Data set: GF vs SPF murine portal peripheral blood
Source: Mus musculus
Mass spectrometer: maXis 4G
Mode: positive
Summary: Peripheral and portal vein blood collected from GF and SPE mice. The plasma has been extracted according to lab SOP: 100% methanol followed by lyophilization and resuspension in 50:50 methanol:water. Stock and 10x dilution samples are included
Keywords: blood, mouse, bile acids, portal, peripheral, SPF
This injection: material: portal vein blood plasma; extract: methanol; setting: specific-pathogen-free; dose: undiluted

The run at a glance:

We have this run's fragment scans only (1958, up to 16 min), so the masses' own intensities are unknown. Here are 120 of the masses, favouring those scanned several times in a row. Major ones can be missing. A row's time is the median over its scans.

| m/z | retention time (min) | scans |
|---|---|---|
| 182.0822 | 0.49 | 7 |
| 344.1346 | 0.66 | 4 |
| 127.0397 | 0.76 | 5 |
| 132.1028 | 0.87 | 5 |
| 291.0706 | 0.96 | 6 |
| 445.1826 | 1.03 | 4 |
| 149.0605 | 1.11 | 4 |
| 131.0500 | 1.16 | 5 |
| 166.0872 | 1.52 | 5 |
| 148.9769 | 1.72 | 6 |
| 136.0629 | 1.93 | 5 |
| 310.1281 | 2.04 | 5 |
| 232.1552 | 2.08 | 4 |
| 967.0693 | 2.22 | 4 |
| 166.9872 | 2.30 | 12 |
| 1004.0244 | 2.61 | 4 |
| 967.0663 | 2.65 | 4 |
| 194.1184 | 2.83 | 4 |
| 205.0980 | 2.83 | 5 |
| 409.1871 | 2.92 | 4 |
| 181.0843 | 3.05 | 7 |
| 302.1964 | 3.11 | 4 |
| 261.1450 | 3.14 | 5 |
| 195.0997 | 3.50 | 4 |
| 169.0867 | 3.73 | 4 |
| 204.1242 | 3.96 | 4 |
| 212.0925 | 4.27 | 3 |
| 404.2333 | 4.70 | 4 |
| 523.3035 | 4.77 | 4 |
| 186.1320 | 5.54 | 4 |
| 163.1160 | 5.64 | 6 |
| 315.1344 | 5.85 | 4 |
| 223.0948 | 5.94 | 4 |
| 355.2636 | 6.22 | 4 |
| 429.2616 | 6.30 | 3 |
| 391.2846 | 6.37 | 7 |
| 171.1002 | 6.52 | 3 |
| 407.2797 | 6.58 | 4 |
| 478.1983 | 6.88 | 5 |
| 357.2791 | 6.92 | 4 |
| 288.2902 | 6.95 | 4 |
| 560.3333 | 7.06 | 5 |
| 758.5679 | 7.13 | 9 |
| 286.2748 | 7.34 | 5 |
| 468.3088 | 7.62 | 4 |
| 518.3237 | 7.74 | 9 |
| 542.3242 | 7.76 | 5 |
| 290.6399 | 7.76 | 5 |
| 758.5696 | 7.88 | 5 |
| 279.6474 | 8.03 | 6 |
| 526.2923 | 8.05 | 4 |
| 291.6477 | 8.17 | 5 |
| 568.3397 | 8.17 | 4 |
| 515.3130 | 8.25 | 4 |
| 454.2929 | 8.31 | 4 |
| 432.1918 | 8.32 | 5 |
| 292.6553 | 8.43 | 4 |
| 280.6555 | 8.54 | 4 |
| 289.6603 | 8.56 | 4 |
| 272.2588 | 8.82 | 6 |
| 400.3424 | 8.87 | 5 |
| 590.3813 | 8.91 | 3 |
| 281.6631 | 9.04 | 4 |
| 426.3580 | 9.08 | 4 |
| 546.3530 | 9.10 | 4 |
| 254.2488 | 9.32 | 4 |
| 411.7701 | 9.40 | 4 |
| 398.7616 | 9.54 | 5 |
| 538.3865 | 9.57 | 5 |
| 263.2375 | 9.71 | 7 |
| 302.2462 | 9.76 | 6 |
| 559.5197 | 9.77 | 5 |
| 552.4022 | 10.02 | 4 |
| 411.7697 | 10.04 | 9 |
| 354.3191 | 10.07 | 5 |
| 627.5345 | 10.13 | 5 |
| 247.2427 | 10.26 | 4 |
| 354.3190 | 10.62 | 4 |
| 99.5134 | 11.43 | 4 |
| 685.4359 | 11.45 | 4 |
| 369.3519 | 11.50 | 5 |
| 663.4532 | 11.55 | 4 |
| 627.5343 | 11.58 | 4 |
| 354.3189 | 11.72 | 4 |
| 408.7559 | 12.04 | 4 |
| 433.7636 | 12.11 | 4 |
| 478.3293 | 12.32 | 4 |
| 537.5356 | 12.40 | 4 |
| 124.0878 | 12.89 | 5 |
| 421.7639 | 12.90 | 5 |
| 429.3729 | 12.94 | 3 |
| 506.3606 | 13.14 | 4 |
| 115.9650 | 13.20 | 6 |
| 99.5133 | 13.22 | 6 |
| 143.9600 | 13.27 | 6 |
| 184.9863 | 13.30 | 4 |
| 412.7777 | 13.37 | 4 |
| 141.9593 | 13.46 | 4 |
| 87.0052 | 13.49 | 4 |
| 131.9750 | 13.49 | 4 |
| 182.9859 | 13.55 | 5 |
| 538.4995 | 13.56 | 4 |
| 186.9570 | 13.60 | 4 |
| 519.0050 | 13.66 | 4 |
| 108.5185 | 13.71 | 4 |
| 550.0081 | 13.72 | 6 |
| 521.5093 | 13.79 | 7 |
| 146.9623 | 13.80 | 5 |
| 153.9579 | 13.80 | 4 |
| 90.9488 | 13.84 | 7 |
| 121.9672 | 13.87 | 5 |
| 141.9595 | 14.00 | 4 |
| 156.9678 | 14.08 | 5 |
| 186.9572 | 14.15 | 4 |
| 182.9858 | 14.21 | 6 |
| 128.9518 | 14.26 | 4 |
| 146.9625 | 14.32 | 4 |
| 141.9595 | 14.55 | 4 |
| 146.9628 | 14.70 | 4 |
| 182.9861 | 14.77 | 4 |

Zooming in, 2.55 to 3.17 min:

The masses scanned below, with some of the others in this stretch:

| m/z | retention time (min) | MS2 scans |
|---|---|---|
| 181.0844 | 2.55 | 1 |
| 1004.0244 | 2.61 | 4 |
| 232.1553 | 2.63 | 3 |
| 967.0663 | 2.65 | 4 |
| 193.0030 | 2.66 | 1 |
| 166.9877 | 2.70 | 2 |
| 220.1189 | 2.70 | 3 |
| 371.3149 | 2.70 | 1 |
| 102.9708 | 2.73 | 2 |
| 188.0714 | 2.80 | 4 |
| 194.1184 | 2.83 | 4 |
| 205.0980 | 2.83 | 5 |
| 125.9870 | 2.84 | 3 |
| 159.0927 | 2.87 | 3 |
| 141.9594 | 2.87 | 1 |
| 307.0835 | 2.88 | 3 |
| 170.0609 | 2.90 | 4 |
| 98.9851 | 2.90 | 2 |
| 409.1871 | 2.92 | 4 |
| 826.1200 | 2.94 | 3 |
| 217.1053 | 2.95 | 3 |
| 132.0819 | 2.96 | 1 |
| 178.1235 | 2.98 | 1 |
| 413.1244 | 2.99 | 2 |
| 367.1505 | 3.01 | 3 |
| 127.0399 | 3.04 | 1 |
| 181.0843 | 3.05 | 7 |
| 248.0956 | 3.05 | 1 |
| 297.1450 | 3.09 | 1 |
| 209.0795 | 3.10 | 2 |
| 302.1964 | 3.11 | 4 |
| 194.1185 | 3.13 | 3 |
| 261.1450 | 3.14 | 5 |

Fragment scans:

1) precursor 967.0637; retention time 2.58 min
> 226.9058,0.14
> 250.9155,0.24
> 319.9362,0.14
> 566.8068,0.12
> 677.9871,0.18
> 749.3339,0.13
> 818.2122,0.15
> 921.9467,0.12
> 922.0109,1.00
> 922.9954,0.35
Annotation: Losses from the precursor: C2H7N to 922.0109. No formula scored well. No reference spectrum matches.

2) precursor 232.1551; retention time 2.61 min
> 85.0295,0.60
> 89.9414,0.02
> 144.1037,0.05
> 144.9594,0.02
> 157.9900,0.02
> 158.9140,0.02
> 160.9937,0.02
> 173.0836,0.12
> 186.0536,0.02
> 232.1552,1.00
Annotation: Assigned product ions: 144.1037 C7H14NO2+, 85.0295 C4H5O2+. [M+H]+ of CAR 4:0, C11H21NO4 (rule-based lipid annotation).

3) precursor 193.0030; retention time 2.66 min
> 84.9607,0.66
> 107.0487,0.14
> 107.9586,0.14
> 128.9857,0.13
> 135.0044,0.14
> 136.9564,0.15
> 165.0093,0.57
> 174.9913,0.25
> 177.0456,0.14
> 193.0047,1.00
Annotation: Losses from the precursor: CO to 165.0093. No formula scored well. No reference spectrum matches.

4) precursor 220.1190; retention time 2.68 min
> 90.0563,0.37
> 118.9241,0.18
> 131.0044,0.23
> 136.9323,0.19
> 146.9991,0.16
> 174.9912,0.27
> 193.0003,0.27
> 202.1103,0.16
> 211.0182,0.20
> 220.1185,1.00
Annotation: Losses from the precursor: H2O to 202.1103. Tentatively pantothenic acid, CC(C)(CO)C(O)C(=O)NCCC(=O)O (C9H17NO5, [M+H]+). Some main peaks are unassigned, so the spectrum may be mixed.

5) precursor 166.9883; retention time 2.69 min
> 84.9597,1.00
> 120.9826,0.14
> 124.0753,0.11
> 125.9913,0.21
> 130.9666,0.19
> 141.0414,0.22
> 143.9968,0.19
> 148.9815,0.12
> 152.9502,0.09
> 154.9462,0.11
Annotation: Likely inorganic or metal-containing ion. Confidence 0.80.

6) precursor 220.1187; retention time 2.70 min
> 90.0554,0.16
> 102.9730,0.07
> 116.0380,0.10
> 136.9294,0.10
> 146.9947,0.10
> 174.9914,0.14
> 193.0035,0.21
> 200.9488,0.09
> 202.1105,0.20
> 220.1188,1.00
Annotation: Losses from the precursor: H2O to 202.1105. Tentative composition C9H18NO5+.

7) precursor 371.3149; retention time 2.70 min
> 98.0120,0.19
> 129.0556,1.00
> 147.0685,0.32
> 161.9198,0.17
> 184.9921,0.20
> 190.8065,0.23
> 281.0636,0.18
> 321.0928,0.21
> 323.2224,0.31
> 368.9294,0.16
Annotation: Tentative composition C22H43O4+. Some main peaks are unassigned, so the spectrum may be mixed.

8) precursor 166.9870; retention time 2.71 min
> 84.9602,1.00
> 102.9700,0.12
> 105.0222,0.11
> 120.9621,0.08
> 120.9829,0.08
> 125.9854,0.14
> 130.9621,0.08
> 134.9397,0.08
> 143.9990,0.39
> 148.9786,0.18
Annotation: Likely inorganic or metal-containing ion. Confidence 0.80.

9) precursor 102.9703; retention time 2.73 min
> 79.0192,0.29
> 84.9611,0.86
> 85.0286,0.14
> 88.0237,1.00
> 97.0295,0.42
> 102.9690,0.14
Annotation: Losses from the precursor: H2O to 84.9611. No formula scored well. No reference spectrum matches.

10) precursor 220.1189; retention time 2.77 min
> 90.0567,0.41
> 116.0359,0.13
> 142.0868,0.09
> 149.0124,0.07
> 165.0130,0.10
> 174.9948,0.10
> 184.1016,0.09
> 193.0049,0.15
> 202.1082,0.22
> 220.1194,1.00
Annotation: The ion is C9H18NO5+.

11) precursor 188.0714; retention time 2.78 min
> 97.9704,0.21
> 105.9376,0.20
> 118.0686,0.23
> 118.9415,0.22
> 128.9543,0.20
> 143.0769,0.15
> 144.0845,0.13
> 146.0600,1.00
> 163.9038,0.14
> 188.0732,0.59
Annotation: Tentative composition C11H10NO2+. Some main peaks are unassigned, so the spectrum may be mixed.

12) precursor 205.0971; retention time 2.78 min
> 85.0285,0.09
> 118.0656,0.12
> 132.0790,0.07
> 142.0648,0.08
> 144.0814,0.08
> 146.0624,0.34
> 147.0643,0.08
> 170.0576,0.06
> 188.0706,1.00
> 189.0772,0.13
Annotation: Losses from the precursor: NH3 to 188.0706. [M+H]+ of C11H12N2O2, probably Tryptophan, NC(Cc1c[nH]c2ccccc12)C(=O)O. A better scan would help confirm this. Confidence 0.79.
Possible structures for C11H12N2O2 [M+H]+ (probability): Tryptophan, NC(Cc1c[nH]c2ccccc12)C(=O)O, p=79% | something else, p=21%

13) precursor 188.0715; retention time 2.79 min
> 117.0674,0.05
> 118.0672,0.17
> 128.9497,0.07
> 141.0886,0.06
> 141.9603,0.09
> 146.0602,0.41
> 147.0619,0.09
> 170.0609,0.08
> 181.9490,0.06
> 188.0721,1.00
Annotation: Comes out with scan 12, and together they fit one molecule, C11H12N2O2, as [M+H]+ there and [M+H-NH3]+ here. That would make the ion C11H10NO2+.

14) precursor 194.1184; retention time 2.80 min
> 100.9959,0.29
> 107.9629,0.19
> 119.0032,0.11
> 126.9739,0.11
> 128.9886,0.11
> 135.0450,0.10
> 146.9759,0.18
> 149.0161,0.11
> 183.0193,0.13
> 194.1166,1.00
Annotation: Losses from the precursor: C3H9N to 135.0450. No formula scored well. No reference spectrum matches.

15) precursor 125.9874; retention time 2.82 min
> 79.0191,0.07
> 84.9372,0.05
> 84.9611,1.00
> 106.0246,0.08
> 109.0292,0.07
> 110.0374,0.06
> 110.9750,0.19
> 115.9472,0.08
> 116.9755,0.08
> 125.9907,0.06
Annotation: Likely inorganic or metal-containing ion. Confidence 0.80.

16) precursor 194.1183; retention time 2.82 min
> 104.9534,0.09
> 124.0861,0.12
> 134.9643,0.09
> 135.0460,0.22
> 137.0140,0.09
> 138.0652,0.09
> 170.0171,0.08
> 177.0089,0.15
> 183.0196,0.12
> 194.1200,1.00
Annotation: Losses from the precursor: C3H9N to 135.0460. Tentative composition C11H16NO2+.

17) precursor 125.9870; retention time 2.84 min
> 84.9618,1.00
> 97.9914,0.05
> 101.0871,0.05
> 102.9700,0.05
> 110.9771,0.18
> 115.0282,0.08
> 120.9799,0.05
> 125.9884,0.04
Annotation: Likely inorganic or metal-containing ion. Confidence 0.80.

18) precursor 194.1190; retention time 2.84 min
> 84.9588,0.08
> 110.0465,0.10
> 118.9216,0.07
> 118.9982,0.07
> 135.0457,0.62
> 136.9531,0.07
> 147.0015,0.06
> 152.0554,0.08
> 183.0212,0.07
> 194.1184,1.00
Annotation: Losses from the precursor: C3H9N to 135.0457. Tentative composition C11H16NO2+. A better scan would help confirm this.

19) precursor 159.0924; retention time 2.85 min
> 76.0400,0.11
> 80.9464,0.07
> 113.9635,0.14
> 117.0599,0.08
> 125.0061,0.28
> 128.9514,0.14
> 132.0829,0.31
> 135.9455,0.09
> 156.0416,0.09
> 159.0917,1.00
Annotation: Losses from the precursor: HCN to 132.0829. Tentative composition C10H11N2+. A better scan would help confirm this.

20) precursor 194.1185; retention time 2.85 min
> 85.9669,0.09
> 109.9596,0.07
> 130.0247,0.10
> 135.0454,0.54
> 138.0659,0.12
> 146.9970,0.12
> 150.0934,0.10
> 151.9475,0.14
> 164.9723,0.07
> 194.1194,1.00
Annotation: Losses from the precursor: C3H9N to 135.0454. Tentative composition C11H16NO2+. A better scan would help confirm this.

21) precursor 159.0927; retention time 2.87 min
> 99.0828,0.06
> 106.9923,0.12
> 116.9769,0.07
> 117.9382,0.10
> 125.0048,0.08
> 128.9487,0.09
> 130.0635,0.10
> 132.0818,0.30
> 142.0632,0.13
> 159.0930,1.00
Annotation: Losses from the precursor: HCN to 132.0818. Tentative composition C10H11N2+. A better scan would help confirm this.

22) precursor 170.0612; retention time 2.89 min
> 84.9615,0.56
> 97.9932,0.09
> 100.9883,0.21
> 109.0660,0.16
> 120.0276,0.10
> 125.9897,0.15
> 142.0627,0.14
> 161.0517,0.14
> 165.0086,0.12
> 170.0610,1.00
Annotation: Tentative composition C11H8NO+. A better scan would help confirm this. Some main peaks are unassigned, so the spectrum may be mixed.

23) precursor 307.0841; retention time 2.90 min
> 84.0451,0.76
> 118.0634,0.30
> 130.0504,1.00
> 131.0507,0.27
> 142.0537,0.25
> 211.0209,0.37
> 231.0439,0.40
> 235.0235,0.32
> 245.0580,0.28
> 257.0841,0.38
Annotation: Fragments with one fitting formula: 84.0451 C4H6NO+. Commonly read as 84.0451 (glutamate or glutamine fragment), though other structures fit. No formula scored well. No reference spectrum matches.

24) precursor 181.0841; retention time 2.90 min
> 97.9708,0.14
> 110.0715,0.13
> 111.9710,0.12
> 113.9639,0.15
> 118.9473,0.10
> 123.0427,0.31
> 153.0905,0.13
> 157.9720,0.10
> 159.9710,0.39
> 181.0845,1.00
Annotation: Likely inorganic or metal-containing ion. A better scan would help confirm this. Confidence 0.76.

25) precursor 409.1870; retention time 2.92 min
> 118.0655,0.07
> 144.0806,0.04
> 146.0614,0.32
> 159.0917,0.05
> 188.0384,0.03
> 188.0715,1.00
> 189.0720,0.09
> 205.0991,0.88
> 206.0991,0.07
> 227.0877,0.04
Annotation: Assigned ions: 205.0991 C11H13N2O2+, 188.0715 C11H10NO2+, 146.0614 C9H8NO+. The ion is C22H25N4O4+. Confidence 0.99.

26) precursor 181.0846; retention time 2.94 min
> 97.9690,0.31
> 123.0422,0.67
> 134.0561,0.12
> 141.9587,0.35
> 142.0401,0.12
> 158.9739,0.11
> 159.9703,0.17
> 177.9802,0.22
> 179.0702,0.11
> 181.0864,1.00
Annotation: Likely inorganic or metal-containing ion. A better scan would help confirm this. Confidence 0.65.

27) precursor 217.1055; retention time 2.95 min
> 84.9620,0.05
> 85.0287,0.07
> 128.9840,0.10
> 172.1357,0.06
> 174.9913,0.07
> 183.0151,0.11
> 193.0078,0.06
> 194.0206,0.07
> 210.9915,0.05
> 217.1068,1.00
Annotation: Fragments with one fitting formula: 85.0287 C4H5O2+. No formula scored well. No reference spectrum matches.

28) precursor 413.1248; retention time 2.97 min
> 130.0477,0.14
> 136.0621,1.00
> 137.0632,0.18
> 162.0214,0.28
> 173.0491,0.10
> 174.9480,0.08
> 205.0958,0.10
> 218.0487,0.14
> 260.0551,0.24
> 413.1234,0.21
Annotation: Ion C15H21N6O6S+, likely [M+H]+ of C15H20N6O6S; structure open. Confidence 0.80.
Possible structures for C15H20N6O6S [M+H]+ (probability): CC(=O)NC(CSCC1OC(n2cnc3c(N)ncnc32)C(O)C1O)C(=O)O (in silico), p=11% | CC(=O)OC1C(O)C(CSCC(N)C(=O)O)OC1n1cnc2c(N)ncnc21 (in silico), p=6% | something else, p=83%

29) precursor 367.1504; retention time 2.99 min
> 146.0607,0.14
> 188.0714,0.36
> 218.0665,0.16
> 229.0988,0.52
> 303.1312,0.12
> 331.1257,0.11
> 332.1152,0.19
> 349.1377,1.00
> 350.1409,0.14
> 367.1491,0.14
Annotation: Losses from the precursor: H2O + NH3 to 332.1152. Fragments: 332.1152 C17H18NO6+, 229.0988 C13H13N2O2+, 188.0714 C11H10NO2+. The ion is C17H23N2O7+.

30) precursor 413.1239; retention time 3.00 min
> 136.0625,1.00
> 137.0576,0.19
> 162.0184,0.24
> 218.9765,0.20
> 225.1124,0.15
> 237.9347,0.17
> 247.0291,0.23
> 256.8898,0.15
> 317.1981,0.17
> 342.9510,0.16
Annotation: Tentative composition C15H21N6O6S+. A better scan would help confirm this.

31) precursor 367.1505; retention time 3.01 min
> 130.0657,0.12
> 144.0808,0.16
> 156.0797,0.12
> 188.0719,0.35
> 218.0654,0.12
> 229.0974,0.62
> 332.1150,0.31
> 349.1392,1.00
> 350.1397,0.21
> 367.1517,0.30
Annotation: Losses from the precursor: H2O + NH3 to 332.1150. The ion is C17H23N2O7+. Confidence 1.00.

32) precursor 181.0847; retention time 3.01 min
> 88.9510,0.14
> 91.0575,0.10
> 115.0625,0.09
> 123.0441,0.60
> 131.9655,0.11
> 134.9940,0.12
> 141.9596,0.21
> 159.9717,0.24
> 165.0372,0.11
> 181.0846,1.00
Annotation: Likely inorganic or metal-containing ion. A better scan would help confirm this. Confidence 0.68.

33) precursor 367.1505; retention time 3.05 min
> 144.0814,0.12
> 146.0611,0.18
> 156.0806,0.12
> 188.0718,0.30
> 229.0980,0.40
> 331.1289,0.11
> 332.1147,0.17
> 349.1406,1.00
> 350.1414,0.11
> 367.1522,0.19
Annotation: Losses from the precursor: H2O to 349.1406, H2O + NH3 to 332.1147. Assigned product ions: 349.1406 C17H21N2O6+, 229.0980 C13H13N2O2+. Likely 1-beta-D-Glucopyranosyl-L-tryptophan, NC(Cc1cn(C2OC(CO)C(O)C(O)C2O)c2ccccc12)C(=O)O or a close isomer (C17H22N2O7, [M+H]+). Confidence 0.83.

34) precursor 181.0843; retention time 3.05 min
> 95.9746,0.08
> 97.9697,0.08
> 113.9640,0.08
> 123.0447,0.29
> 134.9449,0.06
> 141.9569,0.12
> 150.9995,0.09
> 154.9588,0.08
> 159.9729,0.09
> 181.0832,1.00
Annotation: Likely inorganic or metal-containing ion. A better scan would help confirm this. Confidence 0.70.

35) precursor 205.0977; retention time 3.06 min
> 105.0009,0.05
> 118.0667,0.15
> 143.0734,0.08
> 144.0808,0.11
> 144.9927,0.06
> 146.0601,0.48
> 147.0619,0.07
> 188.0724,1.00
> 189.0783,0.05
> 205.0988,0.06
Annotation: Losses from the precursor: NH3 to 188.0724. Fragments: 188.0724 C11H10NO2+, 146.0601 C9H8NO+, 144.0808 C10H10N+, 118.0667 C8H8N+. [M+H]+ of C11H12N2O2, probably Tryptophan, NC(Cc1c[nH]c2ccccc12)C(=O)O. Confidence 0.80.
Possible structures for C11H12N2O2 [M+H]+ (probability): Tryptophan, NC(Cc1c[nH]c2ccccc12)C(=O)O, p=80% | something else, p=20%

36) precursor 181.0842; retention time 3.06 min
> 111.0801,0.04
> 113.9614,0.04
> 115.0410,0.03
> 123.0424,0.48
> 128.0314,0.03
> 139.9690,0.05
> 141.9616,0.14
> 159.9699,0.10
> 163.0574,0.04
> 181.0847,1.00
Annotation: Likely inorganic or metal-containing ion. A better scan would help confirm this. Confidence 0.69.

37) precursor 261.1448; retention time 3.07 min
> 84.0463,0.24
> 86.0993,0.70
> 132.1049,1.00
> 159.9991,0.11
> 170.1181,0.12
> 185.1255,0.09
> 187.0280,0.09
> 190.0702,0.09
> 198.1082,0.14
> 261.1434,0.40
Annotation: The ion is C11H21N2O5+. Some main peaks are unassigned, so the spectrum may be mixed.

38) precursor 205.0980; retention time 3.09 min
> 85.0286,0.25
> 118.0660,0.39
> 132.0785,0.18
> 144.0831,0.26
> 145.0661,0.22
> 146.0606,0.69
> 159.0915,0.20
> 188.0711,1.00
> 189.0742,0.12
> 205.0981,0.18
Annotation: Assigned product ions: 188.0711 C11H10NO2+, 146.0606 C9H8NO+, 118.0660 C8H8N+, 85.0286 C4H5O2+. Ion C11H13N2O2+, likely [M+H]+ of C11H12N2O2; structure open. Confidence 0.90.
Possible structures for C11H12N2O2 [M+H]+ (probability): Tryptophan, NC(Cc1c[nH]c2ccccc12)C(=O)O, p=26% | 2-amino-3-indolizin-1-ylpropanoic acid, NC(Cc1ccn2ccccc12)C(=O)O, p=4% | something else, p=70%

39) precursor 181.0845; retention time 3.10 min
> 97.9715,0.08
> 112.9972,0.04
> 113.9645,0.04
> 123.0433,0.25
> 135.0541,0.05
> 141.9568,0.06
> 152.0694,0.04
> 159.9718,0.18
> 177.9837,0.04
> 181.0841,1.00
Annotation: Likely inorganic or metal-containing ion. A better scan would help confirm this. Confidence 0.68.

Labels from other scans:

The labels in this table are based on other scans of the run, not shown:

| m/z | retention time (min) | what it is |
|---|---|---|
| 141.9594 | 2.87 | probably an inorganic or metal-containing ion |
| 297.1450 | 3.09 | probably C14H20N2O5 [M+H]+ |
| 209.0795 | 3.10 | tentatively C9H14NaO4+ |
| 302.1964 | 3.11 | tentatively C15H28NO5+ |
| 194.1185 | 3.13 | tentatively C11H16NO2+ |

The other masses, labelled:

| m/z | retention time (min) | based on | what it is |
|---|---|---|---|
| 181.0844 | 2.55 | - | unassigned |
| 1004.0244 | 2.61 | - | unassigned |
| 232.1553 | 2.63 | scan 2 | CAR 4:0, C11H21NO4 [M+H]+ |
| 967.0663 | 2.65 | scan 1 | unassigned |
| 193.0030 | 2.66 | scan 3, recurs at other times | unassigned (perhaps background, or a peak's tail) |
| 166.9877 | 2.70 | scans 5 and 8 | probably an inorganic or metal-containing ion |
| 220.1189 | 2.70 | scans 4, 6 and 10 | tentatively pantothenic acid, C9H17NO5 [M+H]+ (the spectrum may be mixed) |
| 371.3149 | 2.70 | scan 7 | tentatively C22H43O4+ (the spectrum may be mixed) |
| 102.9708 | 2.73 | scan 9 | unassigned |
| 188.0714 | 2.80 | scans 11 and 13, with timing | probably [M+H-NH3]+ of the molecule that gives 205.0980 (likely Tryptophan) |
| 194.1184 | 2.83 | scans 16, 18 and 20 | tentatively C11H16NO2+ |
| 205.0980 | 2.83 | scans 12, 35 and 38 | likely Tryptophan, C11H12N2O2 [M+H]+ |
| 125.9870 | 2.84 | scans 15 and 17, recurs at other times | probably an inorganic or metal-containing ion (perhaps background, or a peak's tail) |
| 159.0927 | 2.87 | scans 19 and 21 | tentatively C10H11N2+ |
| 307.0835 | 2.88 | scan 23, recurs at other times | unassigned (perhaps background, or a peak's tail) |
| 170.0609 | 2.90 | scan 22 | tentatively C11H8NO+ (the spectrum may be mixed) |
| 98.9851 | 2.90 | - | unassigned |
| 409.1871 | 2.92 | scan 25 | C22H25N4O4+ |
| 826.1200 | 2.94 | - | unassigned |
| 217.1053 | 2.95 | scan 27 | unassigned |
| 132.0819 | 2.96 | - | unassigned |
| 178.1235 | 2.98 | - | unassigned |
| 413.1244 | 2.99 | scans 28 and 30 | probably C15H20N6O6S [M+H]+ |
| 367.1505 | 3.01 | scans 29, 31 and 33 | likely 1-beta-D-Glucopyranosyl-L-tryptophan or an isomer, C17H22N2O7 [M+H]+ |
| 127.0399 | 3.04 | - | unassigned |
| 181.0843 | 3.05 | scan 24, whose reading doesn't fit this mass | unassigned |
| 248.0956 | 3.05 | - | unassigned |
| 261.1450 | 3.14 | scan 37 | probably C11H21N2O5+ (the spectrum may be mixed) |

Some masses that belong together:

- At 2.83 min, 2 masses probably come from one molecule, likely Tryptophan (C11H12N2O2): 205.0980 [M+H]+ and 188.0714 [M+H-NH3]+.